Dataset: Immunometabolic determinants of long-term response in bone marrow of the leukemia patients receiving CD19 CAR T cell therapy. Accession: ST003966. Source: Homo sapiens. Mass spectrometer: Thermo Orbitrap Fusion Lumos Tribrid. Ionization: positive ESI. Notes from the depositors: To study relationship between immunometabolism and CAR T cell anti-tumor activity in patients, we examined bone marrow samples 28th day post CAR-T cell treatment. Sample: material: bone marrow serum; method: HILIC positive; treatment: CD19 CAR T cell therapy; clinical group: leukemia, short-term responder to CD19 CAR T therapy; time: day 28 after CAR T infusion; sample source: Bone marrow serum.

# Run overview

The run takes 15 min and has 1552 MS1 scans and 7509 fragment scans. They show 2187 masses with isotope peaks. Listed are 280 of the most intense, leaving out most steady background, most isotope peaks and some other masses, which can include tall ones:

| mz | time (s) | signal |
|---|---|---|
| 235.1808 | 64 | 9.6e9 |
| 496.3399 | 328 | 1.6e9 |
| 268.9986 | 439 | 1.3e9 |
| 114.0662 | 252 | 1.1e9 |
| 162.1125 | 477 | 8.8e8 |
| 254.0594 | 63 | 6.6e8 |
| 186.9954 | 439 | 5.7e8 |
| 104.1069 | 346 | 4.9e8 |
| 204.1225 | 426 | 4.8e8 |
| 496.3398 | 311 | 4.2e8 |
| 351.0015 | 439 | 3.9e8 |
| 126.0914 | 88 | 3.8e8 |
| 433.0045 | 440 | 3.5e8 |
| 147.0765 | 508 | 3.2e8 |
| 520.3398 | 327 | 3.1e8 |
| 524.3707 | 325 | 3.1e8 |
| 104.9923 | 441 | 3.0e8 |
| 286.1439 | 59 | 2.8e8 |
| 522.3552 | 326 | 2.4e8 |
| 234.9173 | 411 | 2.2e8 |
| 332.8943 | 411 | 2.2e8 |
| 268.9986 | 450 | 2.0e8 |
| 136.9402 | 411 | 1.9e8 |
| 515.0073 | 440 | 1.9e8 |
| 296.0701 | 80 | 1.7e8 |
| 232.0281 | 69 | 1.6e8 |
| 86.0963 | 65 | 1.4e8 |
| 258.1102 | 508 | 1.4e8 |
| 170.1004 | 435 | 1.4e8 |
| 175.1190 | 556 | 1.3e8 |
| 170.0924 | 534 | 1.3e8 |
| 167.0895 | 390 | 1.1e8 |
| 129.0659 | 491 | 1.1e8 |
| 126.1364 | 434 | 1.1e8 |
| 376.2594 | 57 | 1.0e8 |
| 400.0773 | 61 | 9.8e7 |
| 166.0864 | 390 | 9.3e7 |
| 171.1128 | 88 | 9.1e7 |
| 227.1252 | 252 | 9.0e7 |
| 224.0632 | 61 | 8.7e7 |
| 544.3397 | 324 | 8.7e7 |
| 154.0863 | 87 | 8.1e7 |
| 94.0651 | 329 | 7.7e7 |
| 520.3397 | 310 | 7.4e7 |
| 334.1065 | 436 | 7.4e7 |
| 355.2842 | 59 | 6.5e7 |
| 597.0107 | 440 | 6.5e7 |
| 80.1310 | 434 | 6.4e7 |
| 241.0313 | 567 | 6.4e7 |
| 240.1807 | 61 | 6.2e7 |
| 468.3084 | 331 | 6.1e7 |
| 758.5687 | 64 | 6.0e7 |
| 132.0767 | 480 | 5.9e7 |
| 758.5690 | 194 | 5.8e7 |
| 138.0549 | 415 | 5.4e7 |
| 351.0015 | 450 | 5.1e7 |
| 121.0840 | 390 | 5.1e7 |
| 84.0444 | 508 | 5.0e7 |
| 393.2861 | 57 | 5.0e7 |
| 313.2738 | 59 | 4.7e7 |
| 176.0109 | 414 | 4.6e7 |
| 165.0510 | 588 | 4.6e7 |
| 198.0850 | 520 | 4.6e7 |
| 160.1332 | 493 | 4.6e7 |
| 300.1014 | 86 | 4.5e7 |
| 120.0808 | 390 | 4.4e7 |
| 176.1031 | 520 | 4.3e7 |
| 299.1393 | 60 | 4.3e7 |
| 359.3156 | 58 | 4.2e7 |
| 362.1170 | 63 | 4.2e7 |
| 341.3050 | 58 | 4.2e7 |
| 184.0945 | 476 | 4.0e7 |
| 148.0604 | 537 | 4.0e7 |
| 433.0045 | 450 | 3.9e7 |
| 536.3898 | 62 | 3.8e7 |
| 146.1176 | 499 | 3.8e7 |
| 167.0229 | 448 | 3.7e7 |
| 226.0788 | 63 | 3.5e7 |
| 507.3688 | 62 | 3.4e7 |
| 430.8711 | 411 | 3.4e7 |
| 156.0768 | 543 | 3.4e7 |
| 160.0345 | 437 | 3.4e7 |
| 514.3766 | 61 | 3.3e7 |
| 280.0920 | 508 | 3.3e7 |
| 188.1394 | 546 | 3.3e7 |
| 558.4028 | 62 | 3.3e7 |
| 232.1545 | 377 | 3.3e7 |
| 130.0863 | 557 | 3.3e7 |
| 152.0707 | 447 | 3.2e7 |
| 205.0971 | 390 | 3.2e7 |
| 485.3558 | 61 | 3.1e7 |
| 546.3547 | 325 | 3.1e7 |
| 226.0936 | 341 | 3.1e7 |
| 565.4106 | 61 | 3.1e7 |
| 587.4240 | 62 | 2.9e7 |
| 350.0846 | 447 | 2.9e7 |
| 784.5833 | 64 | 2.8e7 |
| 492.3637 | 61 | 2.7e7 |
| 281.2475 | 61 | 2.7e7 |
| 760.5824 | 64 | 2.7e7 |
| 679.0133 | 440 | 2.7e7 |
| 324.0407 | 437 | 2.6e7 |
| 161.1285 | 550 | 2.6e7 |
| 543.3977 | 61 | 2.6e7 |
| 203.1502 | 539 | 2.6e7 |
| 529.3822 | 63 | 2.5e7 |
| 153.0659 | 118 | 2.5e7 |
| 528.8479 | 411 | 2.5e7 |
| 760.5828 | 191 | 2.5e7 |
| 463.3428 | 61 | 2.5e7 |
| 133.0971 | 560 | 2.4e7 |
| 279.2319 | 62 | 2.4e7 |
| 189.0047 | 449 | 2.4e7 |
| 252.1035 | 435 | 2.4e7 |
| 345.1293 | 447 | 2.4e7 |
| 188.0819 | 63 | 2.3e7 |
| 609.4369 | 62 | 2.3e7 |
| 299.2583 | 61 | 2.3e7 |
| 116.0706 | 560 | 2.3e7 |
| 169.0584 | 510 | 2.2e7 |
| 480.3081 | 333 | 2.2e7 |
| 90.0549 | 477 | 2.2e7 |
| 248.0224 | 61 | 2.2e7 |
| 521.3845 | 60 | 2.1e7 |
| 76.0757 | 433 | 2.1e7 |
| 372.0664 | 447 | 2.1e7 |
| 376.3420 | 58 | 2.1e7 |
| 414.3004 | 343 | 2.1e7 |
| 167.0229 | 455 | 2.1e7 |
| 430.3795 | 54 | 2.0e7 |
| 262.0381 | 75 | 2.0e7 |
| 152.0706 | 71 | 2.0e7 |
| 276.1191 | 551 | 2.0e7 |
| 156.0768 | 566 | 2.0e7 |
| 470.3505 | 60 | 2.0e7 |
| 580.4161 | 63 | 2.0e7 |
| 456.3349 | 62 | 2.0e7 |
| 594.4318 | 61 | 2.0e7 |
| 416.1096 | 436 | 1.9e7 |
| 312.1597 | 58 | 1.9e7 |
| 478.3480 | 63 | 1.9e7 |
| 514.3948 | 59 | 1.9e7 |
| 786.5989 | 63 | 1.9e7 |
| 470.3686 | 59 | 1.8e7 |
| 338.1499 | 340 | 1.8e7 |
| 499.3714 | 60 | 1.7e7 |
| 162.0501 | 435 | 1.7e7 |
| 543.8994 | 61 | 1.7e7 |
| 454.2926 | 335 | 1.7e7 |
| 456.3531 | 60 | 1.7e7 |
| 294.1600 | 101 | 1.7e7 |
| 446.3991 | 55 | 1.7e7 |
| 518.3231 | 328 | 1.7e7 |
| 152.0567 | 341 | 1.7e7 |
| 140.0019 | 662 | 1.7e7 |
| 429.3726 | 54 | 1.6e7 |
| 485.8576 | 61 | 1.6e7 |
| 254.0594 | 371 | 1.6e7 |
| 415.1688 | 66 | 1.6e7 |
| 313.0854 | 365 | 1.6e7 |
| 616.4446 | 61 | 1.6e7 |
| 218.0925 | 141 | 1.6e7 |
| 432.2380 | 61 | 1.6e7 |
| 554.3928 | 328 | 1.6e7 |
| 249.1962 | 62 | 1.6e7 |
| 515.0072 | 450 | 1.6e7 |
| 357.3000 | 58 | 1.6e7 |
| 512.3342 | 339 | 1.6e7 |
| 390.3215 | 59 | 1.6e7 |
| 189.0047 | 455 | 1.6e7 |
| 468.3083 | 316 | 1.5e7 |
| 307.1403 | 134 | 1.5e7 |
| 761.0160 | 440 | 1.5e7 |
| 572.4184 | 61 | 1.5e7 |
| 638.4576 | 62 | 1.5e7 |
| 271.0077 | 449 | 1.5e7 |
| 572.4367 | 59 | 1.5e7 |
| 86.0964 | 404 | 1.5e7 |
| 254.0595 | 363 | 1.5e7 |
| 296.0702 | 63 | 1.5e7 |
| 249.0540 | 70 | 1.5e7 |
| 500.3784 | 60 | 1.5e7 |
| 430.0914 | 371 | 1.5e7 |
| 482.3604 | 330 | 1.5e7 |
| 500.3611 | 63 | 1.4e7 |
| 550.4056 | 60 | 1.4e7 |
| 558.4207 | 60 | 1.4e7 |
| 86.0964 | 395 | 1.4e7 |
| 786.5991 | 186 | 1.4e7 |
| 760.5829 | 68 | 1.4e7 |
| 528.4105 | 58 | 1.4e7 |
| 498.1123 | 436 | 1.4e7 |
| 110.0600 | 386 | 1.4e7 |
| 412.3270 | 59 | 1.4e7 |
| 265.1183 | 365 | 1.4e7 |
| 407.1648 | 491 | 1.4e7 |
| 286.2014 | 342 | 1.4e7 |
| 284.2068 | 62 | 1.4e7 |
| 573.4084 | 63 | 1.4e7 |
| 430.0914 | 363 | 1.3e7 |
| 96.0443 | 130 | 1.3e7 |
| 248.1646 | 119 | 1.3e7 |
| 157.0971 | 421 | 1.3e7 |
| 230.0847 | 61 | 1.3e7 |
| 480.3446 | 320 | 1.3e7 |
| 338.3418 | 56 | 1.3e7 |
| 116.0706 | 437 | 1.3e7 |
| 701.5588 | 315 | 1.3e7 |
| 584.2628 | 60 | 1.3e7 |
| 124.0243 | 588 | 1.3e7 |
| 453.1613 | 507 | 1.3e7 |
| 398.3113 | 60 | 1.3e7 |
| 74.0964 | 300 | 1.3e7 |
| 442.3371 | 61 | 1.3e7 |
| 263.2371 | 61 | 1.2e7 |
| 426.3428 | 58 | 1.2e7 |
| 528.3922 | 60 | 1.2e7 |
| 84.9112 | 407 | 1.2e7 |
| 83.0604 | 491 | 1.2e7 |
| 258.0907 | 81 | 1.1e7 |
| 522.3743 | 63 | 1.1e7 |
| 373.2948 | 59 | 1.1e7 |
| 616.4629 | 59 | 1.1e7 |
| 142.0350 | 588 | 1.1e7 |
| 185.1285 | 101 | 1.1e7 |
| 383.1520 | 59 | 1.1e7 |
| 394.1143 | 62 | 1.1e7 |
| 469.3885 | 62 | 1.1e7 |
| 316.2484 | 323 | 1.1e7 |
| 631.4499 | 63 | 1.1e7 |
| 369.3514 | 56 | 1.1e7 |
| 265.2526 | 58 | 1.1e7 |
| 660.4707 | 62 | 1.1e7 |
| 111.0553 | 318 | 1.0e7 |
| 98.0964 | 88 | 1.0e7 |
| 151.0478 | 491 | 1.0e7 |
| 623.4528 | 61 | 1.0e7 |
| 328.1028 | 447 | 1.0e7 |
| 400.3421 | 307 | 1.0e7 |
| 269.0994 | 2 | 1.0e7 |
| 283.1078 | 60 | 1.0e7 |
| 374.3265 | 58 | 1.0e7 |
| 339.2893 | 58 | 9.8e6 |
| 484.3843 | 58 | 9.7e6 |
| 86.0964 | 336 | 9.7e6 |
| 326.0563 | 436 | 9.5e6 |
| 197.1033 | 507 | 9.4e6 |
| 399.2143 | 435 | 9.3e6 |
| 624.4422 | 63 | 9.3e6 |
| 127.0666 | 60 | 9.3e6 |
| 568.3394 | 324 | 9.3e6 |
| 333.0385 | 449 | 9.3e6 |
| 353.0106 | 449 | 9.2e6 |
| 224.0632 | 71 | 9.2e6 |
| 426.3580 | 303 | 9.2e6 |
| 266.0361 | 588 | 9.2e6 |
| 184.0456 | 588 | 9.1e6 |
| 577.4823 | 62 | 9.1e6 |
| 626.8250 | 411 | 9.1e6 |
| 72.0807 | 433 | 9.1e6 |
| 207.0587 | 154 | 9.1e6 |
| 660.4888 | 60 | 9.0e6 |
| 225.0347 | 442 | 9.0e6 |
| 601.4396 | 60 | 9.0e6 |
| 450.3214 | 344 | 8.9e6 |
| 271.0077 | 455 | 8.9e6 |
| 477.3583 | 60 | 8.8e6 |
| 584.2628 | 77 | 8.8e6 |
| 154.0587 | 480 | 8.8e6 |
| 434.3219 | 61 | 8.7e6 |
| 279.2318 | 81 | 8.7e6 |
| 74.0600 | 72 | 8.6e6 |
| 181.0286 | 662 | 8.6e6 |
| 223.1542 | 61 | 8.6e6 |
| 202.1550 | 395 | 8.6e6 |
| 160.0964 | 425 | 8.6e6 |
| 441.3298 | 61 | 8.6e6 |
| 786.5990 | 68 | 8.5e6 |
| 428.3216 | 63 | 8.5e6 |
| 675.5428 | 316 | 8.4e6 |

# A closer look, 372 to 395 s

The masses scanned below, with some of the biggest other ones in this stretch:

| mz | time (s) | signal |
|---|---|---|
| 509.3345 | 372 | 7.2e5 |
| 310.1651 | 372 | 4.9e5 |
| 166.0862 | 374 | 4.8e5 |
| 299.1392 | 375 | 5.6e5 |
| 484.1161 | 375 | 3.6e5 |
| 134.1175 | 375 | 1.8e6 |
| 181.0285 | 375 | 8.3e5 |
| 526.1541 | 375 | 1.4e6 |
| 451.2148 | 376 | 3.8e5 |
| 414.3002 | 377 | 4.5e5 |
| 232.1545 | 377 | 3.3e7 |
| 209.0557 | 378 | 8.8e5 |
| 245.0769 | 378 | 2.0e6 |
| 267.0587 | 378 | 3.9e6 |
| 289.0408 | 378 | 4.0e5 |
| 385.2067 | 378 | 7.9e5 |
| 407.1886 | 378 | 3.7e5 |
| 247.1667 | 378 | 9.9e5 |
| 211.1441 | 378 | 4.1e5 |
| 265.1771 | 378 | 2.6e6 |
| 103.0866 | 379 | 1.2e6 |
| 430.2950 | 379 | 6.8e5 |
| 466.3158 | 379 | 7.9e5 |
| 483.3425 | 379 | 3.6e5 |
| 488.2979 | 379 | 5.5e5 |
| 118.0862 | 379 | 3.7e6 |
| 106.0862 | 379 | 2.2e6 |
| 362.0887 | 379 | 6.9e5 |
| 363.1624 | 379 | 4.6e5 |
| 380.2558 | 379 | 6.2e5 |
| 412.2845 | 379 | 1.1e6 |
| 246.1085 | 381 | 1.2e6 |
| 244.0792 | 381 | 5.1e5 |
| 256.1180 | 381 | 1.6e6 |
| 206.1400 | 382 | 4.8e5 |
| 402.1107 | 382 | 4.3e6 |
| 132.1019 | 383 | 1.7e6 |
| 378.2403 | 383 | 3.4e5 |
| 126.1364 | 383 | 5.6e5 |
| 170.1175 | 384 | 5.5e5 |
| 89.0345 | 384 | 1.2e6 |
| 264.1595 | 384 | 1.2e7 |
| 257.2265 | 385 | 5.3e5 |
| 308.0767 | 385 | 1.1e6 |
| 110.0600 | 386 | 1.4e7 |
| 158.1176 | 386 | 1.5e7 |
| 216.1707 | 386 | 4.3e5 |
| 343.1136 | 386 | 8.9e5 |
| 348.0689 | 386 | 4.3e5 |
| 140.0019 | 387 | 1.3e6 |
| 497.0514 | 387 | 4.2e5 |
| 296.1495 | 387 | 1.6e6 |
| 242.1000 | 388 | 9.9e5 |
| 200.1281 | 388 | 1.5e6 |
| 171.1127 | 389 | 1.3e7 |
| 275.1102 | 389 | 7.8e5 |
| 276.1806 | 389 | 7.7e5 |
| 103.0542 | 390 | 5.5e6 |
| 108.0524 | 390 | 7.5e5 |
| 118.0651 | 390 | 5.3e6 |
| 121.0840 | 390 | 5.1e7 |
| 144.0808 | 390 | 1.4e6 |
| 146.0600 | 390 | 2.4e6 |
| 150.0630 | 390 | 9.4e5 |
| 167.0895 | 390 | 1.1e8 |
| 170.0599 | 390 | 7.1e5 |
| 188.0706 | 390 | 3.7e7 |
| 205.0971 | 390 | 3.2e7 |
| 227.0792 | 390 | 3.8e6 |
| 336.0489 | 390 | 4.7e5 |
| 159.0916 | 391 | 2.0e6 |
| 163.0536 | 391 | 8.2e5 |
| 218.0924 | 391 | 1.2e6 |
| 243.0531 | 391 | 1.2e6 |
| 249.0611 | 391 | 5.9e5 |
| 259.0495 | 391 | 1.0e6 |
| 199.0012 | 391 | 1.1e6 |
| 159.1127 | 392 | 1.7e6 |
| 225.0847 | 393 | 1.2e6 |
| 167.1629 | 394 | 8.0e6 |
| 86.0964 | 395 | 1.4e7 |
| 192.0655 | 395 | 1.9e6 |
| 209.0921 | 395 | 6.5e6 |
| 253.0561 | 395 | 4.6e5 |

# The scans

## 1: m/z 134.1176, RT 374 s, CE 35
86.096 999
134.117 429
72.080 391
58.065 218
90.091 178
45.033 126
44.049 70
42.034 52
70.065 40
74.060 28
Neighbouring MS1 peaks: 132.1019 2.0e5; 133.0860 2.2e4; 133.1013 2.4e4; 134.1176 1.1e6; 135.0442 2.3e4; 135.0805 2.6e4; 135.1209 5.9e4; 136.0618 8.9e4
Ion formula C6H16NO2+; adduct and structure open. Confidence 1.00. Likely class: Organonitrogen compounds.
Peak assignments: 42.034 C2H4N+ | 44.049 C2H6N+ | 45.033 C2H5O+ | 58.065 C3H8N+ | 72.080 C4H10N+ | 86.096 C5H12N+ | 90.091 C4H12NO+ | 134.117 C6H16NO2+ (precursor)

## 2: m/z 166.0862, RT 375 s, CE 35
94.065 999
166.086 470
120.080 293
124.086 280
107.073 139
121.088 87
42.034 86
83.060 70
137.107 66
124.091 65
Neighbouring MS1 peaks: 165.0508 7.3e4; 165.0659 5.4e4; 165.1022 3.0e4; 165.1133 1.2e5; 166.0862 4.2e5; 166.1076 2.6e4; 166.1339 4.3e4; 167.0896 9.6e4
Ion formula C9H12NO2+; adduct and structure open. Confidence 1.00.
Peak assignments: 42.034 C2H4N+ | 94.065 C6H8N+ | 107.073 C7H9N+• | 120.080 C8H10N+ | 166.086 C9H12NO2+ (precursor)
Candidates for C9H12NO2 [M]+, with the chance of each: Cc1cc[n+](C(C)C(=O)O)cc1 (in silico), p=0.05 | Cc1cccc[n+]1C(C)C(=O)O (in silico), p=0.04 | 3-(4-methylpyridin-1-ium-1-yl)propanoic acid, Cc1cc[n+](CCC(=O)O)cc1, p=0.04 | 2-(3-methylpyridin-1-ium-1-yl)propanoic acid, Cc1ccc[n+](C(C)C(=O)O)c1, p=0.04 | something else, p=0.83

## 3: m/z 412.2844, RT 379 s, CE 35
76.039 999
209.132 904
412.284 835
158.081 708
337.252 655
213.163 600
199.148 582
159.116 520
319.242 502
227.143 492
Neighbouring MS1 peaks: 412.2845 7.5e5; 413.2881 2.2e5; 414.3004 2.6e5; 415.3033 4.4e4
Ion formula C26H38NO3+; adduct and structure open. Confidence 0.99.
Peak assignments: 76.039 C2H6NO2+ | 158.081 C7H12NO3+ | 159.116 C12H15+ | 199.148 C15H19+ | 209.132 C16H17+ | 213.163 C16H21+ | 227.143 C16H19O+ | 319.242 C24H31+ | 337.252 C24H33O+ | 412.284 C26H38NO3+ (precursor)

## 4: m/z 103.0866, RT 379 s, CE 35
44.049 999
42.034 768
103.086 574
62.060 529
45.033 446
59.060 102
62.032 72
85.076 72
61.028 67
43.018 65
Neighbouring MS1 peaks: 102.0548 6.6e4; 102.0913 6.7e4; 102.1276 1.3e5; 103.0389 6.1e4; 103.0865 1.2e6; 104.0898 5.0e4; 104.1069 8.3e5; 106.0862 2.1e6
Ion formula C4H11N2O+; adduct and structure open. Confidence 1.00. Likely class: Organonitrogen compounds.
Peak assignments: 42.034 C2H4N+ | 43.018 C2H3O+ | 44.049 C2H6N+ | 45.033 C2H5O+ | 59.060 C2H7N2+ | 62.060 C2H8NO+ | 85.076 C4H9N2+ | 103.086 C4H11N2O+ (precursor)

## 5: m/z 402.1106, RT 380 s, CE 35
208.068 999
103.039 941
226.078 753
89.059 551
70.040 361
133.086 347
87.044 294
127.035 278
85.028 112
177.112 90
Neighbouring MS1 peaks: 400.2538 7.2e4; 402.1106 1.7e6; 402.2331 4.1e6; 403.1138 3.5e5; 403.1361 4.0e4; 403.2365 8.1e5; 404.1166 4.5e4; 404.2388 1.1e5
C16H18F2N3O7+; most likely C16H17F2N3O7 as [M+H]+. No structure assigned. Confidence 0.90. Likely class: Organooxygen compounds.
Peak assignments: 85.028 C4H5O2+ | 87.044 C4H7O2+ | 89.059 C4H9O2+ | 103.039 C4H7O3+ | 133.086 C6H13O3+ | 208.068 C10H8F2N3+ | 226.078 C10H10F2N3O+
Candidates for C16H17F2N3O7 [M+H]+, with the chance of each: O=C(O)C1OC(OC(Cn2cncn2)c2ccc(F)cc2F)C(O)C(O)C1O (in silico), p=0.22 | something else, p=0.78

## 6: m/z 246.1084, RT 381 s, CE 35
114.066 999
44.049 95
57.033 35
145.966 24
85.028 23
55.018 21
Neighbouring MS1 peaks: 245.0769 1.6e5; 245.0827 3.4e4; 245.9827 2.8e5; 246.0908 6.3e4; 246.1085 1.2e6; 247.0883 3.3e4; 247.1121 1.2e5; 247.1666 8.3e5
C9H16N3O5+; most likely C9H15N3O5 as [M+H]+. No structure assigned. Confidence 0.87.
Peak assignments: 44.049 C2H6N+ | 114.066 C4H8N3O+

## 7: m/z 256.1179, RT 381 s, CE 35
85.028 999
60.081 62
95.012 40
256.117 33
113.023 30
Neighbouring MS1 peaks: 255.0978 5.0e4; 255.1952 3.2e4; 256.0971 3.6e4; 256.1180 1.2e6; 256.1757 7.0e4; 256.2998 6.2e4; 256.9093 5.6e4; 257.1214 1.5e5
Ion formula C12H18NO5+; adduct and structure open. Confidence 0.99.
Peak assignments: 60.081 C3H10N+ | 85.028 C4H5O2+ | 95.012 C5H3O2+ | 256.117 C12H18NO5+ (precursor)

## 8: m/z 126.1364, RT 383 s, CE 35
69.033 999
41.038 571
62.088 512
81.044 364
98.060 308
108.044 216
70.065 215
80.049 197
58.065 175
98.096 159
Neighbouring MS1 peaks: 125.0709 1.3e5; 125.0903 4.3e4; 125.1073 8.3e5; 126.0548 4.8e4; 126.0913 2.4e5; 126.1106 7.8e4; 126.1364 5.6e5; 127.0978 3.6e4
Not annotated.

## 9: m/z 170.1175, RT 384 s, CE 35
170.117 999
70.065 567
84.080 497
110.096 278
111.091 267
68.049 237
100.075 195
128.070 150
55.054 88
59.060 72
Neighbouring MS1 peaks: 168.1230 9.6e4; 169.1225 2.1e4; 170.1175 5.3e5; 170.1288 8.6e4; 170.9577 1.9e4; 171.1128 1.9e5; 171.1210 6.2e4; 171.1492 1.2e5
C9H16NO2+; most likely C9H15NO2 as [M+H]+. No structure assigned. Confidence 0.75.
Peak assignments: 55.054 C4H7+ | 68.049 C4H6N+ | 70.065 C4H8N+ | 84.080 C5H10N+ | 100.075 C5H10NO+ | 110.096 C7H12N+ | 128.070 C6H10NO2+ | 170.117 C9H16NO2+ (precursor)

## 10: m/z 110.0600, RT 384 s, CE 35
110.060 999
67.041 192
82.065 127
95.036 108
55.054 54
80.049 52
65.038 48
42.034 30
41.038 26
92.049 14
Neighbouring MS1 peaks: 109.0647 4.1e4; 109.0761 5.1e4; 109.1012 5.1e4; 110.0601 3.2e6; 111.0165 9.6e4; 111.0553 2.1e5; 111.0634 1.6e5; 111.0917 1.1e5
Ion formula C6H8NO+; adduct and structure open. May be an in-source fragment. Confidence 1.00.
Peak assignments: 41.038 C3H5+ | 42.034 C2H4N+ | 55.054 C4H7+ | 65.038 C5H5+ | 80.049 C5H6N+ | 82.065 C5H8N+ | 92.049 C6H6N+ | 95.036 C5H5NO+• | 110.060 C6H8NO+ (precursor)

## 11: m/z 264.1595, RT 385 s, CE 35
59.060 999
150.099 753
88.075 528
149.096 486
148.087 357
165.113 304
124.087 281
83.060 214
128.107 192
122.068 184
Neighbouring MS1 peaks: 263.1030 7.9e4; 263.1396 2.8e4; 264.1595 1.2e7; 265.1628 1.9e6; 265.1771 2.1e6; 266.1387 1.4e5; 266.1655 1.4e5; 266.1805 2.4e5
C15H22NO3+; most likely C15H21NO3 as [M+H]+. No structure assigned. Some main peaks are unassigned, so the spectrum may be mixed.

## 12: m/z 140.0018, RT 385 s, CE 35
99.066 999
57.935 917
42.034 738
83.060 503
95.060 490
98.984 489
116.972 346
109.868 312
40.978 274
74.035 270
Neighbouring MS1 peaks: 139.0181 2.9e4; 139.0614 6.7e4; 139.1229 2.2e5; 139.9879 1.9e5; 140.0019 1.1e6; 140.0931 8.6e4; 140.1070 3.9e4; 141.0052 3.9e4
Reads as inorganic or metal-containing ion. This scan alone may not settle the call. Confidence 0.78.

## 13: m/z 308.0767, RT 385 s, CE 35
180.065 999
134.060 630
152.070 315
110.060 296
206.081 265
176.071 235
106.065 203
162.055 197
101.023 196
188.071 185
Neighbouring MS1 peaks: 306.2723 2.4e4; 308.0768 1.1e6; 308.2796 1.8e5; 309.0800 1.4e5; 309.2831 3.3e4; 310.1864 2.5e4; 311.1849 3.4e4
Best ion formula, uncertain: C14H14NO7+. Confidence 0.80.
Peak assignments: 101.023 C4H5O3+ | 106.065 C7H8N+ | 110.060 C6H8NO+ | 134.060 C8H8NO+ | 152.070 C8H10NO2+ | 162.055 C9H8NO2+ | 176.071 C10H10NO2+ | 180.065 C9H10NO3+ | 188.071 C11H10NO2+ | 206.081 C11H12NO3+

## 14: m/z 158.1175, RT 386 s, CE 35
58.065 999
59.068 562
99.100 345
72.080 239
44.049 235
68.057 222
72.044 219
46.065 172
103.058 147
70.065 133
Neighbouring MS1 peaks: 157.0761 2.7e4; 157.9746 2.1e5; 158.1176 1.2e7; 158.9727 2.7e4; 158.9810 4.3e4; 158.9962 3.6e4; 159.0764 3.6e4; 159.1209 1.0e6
Best ion formula, uncertain: C8H16NO2+. Confidence 0.81.
Peak assignments: 44.049 C2H6N+ | 46.065 C2H8N+ | 58.065 C3H8N+ | 70.065 C4H8N+ | 72.044 C3H6NO+ | 72.080 C4H10N+

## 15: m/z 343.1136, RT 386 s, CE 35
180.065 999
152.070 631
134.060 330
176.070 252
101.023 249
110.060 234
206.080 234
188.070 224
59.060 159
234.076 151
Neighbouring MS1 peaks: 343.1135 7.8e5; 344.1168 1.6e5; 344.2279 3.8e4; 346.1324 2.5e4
Best ion formula, uncertain: C14H19N2O8+. Confidence 0.66.
Peak assignments: 59.060 C2H7N2+ | 101.023 C4H5O3+ | 110.060 C6H8NO+ | 134.060 C8H8NO+ | 152.070 C8H10NO2+ | 176.070 C10H10NO2+ | 180.065 C9H10NO3+ | 188.070 C11H10NO2+ | 206.080 C11H12NO3+ | 234.076 C12H12NO4+

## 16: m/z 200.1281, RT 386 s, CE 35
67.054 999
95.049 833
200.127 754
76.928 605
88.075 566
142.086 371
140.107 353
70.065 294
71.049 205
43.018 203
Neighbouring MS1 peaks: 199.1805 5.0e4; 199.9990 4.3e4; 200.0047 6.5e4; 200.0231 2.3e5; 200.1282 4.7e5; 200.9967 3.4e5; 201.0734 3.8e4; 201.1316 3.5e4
C10H18NO3+; most likely C10H17NO3 as [M+H]+. No structure assigned. Confidence 0.95.
Peak assignments: 43.018 C2H3O+ | 67.054 C5H7+ | 70.065 C4H8N+ | 71.049 C4H7O+ | 88.075 C4H10NO+ | 95.049 C6H7O+ | 140.107 C8H14NO+ | 142.086 C7H12NO2+ | 200.127 C10H18NO3+ (precursor)
Candidates for C10H17NO3 [M+H]+, with the chance of each: 2-(1-morpholin-4-ylcyclobutyl)acetic acid, O=C(O)CC1(N2CCOCC2)CCC1, p=0.33 | something else, p=0.67

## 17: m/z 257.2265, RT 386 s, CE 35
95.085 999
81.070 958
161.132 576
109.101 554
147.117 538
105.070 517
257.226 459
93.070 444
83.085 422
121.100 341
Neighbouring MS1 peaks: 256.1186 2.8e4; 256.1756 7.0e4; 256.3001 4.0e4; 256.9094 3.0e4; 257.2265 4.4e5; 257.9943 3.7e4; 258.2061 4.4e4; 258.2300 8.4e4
Ion formula C19H29+; adduct and structure open. Confidence 1.00.
Peak assignments: 81.070 C6H9+ | 83.085 C6H11+ | 93.070 C7H9+ | 95.085 C7H11+ | 105.070 C8H9+ | 109.101 C8H13+ | 121.100 C9H13+ | 147.117 C11H15+ | 161.132 C12H17+ | 257.226 C19H29+ (precursor)
Candidates, with the chance of each: Androstane-3,17-diol, CC12CCC3C(CCC4CC(O)CCC43C)C1CCC2O as [M+H-2H2O]+, p=0.16 | CC12CCCC1C1CC=C3CC(O)CCC3(C)C1CC2 as [M+H-H2O]+, p=0.09 | CC12CCCC=C1CCC1C2CCC2(C)C(O)CCC12 as [M+H-H2O]+, p=0.09 | something else, p=0.66

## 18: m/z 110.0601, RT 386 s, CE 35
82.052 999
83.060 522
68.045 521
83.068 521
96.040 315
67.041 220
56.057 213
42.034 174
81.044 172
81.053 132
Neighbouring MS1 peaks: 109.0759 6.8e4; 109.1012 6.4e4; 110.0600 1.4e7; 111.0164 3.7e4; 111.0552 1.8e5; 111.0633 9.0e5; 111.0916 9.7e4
Ion formula C6H8NO+; adduct and structure open. May be an in-source fragment. Some main peaks are unassigned, so the spectrum may be mixed.

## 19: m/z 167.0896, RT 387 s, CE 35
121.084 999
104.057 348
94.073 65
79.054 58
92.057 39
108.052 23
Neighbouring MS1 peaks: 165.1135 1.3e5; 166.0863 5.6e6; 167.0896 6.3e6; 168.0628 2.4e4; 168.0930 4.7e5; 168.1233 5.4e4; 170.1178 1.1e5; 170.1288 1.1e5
Ion formula C9H12NO2+; adduct and structure open. The selected precursor is its M+1 isotope peak.

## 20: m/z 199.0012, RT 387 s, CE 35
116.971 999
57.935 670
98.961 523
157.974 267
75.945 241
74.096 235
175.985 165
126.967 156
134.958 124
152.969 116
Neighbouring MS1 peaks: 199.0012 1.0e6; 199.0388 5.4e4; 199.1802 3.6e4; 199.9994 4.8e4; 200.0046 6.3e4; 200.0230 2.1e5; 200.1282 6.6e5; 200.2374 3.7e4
Reads as inorganic or metal-containing ion. Confidence 0.80.

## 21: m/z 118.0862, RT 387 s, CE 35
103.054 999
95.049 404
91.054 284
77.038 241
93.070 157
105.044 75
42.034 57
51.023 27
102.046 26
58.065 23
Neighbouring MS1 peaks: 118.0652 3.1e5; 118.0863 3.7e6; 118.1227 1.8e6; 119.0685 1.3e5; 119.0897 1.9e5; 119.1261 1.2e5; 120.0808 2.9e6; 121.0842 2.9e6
Ion formula C5H12NO2+; adduct and structure open. Some main peaks are unassigned, so the spectrum may be mixed.

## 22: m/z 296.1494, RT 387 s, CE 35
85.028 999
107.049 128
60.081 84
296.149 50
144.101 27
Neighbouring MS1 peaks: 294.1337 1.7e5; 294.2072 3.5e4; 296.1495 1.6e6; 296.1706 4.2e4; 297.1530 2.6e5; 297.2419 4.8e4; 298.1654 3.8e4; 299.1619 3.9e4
Ion formula C15H22NO5+; adduct and structure open. Confidence 1.00. Likely class: Fatty Acyls.
Peak assignments: 60.081 C3H10N+ | 85.028 C4H5O2+ | 107.049 C7H7O+ | 296.149 C15H22NO5+ (precursor)

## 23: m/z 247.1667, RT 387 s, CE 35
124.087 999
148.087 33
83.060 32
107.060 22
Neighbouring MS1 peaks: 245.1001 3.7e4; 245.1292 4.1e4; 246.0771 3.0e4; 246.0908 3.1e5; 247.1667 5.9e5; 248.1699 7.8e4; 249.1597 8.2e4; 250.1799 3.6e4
Best ion formula, uncertain: C12H19N6+. Confidence 0.74.
Peak assignments: 124.087 C6H10N3+

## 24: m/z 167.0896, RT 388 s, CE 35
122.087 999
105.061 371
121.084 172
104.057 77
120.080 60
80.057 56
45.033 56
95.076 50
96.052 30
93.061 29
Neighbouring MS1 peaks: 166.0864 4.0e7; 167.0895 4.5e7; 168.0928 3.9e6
Ion formula C9H12NO2+; adduct and structure open. The selected precursor is its M+1 isotope peak.

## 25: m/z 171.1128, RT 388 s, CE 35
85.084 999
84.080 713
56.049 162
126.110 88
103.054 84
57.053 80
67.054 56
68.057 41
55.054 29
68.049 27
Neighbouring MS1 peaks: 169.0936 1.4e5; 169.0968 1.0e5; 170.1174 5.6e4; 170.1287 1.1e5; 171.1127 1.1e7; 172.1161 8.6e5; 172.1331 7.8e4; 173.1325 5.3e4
Ion formula C8H15N2O2+; adduct and structure open. Some main peaks are unassigned, so the spectrum may be mixed.

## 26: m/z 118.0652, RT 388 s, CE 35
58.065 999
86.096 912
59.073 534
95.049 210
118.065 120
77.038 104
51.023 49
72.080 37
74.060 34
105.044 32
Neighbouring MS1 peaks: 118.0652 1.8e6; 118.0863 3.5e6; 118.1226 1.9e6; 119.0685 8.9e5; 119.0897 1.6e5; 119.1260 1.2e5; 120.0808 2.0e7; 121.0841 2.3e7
Small ions: 77.038 C6H5+. The spectrum may be mixed.

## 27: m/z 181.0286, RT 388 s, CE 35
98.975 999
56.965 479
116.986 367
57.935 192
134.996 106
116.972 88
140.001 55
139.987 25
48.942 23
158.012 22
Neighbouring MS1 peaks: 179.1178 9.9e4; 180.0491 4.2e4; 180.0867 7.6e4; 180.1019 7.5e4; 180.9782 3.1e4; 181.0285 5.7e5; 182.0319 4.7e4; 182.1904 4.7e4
Reads as inorganic or metal-containing ion. Confidence 0.80.

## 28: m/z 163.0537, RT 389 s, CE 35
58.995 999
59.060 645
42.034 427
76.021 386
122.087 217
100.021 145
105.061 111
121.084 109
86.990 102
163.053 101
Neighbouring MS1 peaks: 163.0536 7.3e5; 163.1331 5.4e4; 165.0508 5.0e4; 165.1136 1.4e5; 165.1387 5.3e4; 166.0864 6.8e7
C5H11N2O2S+; most likely C5H10N2O2S as [M+H]+. No structure assigned. Confidence 0.99. Likely class: Carboxylic acids and derivatives.
Peak assignments: 42.034 C2H4N+ | 58.995 C2H3S+ | 59.060 C2H7N2+ | 76.021 C2H6NS+ | 86.990 C3H3OS+ | 100.021 C4H6NS+ | 163.053 C5H11N2O2S+ (precursor)
Candidates for C5H10N2O2S [M+H]+, with the chance of each: CC(N)=NC(CS)C(=O)O (in silico), p=0.21 | something else, p=0.79

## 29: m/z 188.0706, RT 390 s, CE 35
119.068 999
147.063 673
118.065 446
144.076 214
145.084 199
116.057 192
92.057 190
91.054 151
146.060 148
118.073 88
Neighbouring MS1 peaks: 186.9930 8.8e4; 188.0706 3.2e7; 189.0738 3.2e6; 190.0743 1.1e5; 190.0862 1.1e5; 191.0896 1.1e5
Ion formula C11H10NO2+; adduct and structure open. Some main peaks are unassigned, so the spectrum may be mixed.

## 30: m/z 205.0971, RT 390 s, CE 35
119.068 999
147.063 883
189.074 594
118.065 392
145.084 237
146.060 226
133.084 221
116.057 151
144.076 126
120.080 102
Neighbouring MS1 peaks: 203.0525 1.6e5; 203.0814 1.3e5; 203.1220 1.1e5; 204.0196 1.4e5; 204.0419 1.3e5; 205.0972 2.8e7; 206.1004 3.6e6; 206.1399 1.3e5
Ion formula C11H13N2O2+; adduct and structure open. Some main peaks are unassigned, so the spectrum may be mixed.

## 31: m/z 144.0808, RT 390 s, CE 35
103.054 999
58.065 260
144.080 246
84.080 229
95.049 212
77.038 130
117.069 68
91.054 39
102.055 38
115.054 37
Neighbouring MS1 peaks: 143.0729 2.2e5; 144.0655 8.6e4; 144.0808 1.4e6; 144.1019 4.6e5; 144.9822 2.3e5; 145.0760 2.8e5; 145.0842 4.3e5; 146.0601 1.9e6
Small ions: 117.069 C9H9+, 103.054 C8H7+, 77.038 C6H5+.

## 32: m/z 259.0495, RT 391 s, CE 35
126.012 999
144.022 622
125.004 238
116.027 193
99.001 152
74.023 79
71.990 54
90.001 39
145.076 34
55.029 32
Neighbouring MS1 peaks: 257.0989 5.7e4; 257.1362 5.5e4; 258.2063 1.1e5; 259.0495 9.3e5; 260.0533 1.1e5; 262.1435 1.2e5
C8H11N4O4S+; most likely C8H10N4O4S as [M+H]+. No structure assigned. Confidence 0.95.
Peak assignments: 71.990 C2H2NS+ | 74.023 C2H4NO2+ | 99.001 C3H3N2S+ | 116.027 C3H6N3S+ | 125.004 C4H3N3S+• | 126.012 C4H4N3S+ | 144.022 C4H6N3OS+
Candidates for C8H10N4O4S [M+H]+, with the chance of each: CON=C(C(=O)NCC(=O)O)c1csc(N)n1 (in silico), p=0.20 | Nc1nc(C(C=O)=NOCC(N)C(=O)O)cs1, p=0.04 | something else, p=0.76

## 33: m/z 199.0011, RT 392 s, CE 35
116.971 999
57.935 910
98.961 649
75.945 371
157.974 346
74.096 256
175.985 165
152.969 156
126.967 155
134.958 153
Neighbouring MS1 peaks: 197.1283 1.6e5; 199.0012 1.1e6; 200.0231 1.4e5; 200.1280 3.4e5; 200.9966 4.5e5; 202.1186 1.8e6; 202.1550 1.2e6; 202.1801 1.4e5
Reads as inorganic or metal-containing ion. Confidence 0.80.

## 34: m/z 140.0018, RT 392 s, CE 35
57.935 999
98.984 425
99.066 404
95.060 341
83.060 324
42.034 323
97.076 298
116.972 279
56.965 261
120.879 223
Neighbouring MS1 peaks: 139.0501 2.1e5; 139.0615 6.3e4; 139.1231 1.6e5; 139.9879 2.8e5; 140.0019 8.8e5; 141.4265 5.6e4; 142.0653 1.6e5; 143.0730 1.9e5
Small ions: 42.034 C2H4N+.

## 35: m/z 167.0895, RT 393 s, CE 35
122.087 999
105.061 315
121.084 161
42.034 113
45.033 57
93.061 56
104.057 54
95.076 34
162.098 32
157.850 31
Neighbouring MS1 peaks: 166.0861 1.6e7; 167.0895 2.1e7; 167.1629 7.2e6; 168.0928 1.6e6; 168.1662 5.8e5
Ion formula C9H12NO2+; adduct and structure open. The selected precursor is its M+1 isotope peak.

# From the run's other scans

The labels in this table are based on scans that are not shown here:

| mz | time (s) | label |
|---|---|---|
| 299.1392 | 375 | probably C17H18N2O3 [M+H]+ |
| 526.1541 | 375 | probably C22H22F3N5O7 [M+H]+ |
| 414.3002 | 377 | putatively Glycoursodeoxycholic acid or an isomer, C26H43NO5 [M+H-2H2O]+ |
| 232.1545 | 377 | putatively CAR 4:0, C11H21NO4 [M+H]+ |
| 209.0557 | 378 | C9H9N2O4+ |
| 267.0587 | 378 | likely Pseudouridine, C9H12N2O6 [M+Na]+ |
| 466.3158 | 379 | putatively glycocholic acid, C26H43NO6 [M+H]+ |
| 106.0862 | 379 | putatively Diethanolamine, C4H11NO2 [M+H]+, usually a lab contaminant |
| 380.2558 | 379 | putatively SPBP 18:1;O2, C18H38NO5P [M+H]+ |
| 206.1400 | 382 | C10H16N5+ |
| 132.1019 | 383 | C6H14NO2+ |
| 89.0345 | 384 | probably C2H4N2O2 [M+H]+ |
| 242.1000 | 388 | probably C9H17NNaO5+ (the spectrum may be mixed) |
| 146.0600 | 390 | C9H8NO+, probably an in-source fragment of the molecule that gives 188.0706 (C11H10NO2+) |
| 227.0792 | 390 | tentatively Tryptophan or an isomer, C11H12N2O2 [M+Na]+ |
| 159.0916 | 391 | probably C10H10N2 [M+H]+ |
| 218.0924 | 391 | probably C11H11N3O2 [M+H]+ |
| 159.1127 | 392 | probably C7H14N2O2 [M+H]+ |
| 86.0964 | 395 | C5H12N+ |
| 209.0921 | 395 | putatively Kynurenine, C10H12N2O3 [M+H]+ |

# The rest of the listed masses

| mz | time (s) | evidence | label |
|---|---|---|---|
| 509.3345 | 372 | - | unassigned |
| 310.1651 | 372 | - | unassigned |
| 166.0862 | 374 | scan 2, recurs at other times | C9H12NO2+ (perhaps background, or a peak's tail) |
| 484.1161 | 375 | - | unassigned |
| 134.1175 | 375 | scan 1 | C6H16NO2+ |
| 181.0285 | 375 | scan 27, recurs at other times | probably an inorganic or metal-containing ion (perhaps background, or a peak's tail) |
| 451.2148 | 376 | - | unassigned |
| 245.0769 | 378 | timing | probably [M+H]+ of the molecule that gives 267.0587 (likely Pseudouridine) |
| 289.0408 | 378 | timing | probably [M+2Na-H]+ of the molecule that gives 267.0587 (likely Pseudouridine) |
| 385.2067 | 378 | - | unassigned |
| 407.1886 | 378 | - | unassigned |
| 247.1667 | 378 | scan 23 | tentatively C12H19N6+ |
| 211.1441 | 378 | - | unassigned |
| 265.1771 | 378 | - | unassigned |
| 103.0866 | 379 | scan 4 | C4H11N2O+ |
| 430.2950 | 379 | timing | probably [M+H-2H2O]+ of the molecule that gives 466.3158 (putatively glycocholic acid) |
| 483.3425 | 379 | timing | probably [M+NH4]+ of the molecule that gives 466.3158 (putatively glycocholic acid) |
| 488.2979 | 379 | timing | probably [M+Na]+ of the molecule that gives 466.3158 (putatively glycocholic acid) |
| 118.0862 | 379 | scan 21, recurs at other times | probably C5H12NO2+ (the spectrum may be mixed) (perhaps background, or a peak's tail) |
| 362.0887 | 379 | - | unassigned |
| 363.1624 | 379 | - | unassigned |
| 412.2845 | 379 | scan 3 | C26H38NO3+ |
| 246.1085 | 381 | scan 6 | probably C9H15N3O5 [M+H]+ |
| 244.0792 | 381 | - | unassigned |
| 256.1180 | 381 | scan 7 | C12H18NO5+ |
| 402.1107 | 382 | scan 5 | probably C16H17F2N3O7 [M+H]+ |
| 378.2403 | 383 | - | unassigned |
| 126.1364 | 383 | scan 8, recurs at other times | unassigned (perhaps background, or a peak's tail) |
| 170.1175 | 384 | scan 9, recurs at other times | probably C9H15NO2 [M+H]+ (perhaps background, or a peak's tail) |
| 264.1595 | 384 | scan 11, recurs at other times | probably C15H21NO3 [M+H]+ (the spectrum may be mixed) (perhaps background, or a peak's tail) |
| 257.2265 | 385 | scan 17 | C19H29+ |
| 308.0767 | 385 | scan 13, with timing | probably [M+H-H2O]+ of the molecule that gives 343.1136 (tentatively C14H15NO8) |
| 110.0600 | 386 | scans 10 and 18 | C6H8NO+ |
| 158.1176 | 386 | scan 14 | tentatively C8H16NO2+ |
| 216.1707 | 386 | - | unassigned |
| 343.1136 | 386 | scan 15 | tentatively C14H19N2O8+, which with 348.0689 and 308.0767 fits [M+NH4]+ of C14H15NO8 |
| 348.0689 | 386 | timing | probably [M+Na]+ of the molecule that gives 343.1136 (tentatively C14H15NO8) |
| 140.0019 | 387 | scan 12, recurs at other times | probably an inorganic or metal-containing ion (perhaps background, or a peak's tail) |
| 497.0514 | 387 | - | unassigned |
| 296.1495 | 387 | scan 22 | C15H22NO5+ |
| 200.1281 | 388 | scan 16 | probably C10H17NO3 [M+H]+ |
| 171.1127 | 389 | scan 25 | probably C8H15N2O2+ (the spectrum may be mixed) |
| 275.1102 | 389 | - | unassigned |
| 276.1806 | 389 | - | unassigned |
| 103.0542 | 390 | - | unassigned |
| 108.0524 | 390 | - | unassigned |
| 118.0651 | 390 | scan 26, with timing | probably an in-source fragment of the molecule that gives 188.0706 (C11H10NO2+) |
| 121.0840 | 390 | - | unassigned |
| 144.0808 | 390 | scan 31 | unassigned |
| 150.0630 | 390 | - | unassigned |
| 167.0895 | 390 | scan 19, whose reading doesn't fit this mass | unassigned |
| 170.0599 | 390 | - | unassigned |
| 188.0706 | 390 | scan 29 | probably C11H10NO2+ (the spectrum may be mixed) |
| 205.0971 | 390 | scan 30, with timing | probably [M+H]+ of the molecule that gives 227.0792 (tentatively Tryptophan or an isomer) |
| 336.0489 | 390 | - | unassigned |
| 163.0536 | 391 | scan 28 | probably C5H10N2O2S [M+H]+ |
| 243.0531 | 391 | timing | probably [M+K]+ of the molecule that gives 227.0792 (tentatively Tryptophan or an isomer) |
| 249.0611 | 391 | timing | probably [M+2Na-H]+ of the molecule that gives 227.0792 (tentatively Tryptophan or an isomer) |
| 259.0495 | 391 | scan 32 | probably C8H10N4O4S [M+H]+ |
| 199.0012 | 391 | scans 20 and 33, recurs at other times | probably an inorganic or metal-containing ion (perhaps background, or a peak's tail) |
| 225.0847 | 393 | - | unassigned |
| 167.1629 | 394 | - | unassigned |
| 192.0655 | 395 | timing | probably [M+H-NH3]+ of the molecule that gives 209.0921 (putatively Kynurenine) |
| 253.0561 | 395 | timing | probably [M+2Na-H]+ of the molecule that gives 209.0921 (putatively Kynurenine) |

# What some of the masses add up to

- At 378 s, 3 masses probably come from one molecule, likely Pseudouridine (C9H12N2O6): 267.0587 [M+Na]+, 245.0769 [M+H]+ and 289.0408 [M+2Na-H]+.
- At 379 s, 4 masses probably come from one molecule, putatively glycocholic acid (C26H43NO6): 466.3158 [M+H]+, 488.2979 [M+Na]+, 483.3425 [M+NH4]+ and 430.2950 [M+H-2H2O]+.
- At 386 s, 3 masses probably come from one molecule, C14H15NO8: 343.1136 [M+NH4]+, 348.0689 [M+Na]+ and 308.0767 [M+H-H2O]+.
- At 390 s, 4 masses probably come from one molecule, tentatively Tryptophan or an isomer (C11H12N2O2): 227.0792 [M+Na]+, 205.0971 [M+H]+, 243.0531 [M+K]+ and 249.0611 [M+2Na-H]+.
- At 395 s, 3 masses probably come from one molecule, putatively Kynurenine (C10H12N2O3): 209.0921 [M+H]+, 253.0561 [M+2Na-H]+ and 192.0655 [M+H-NH3]+.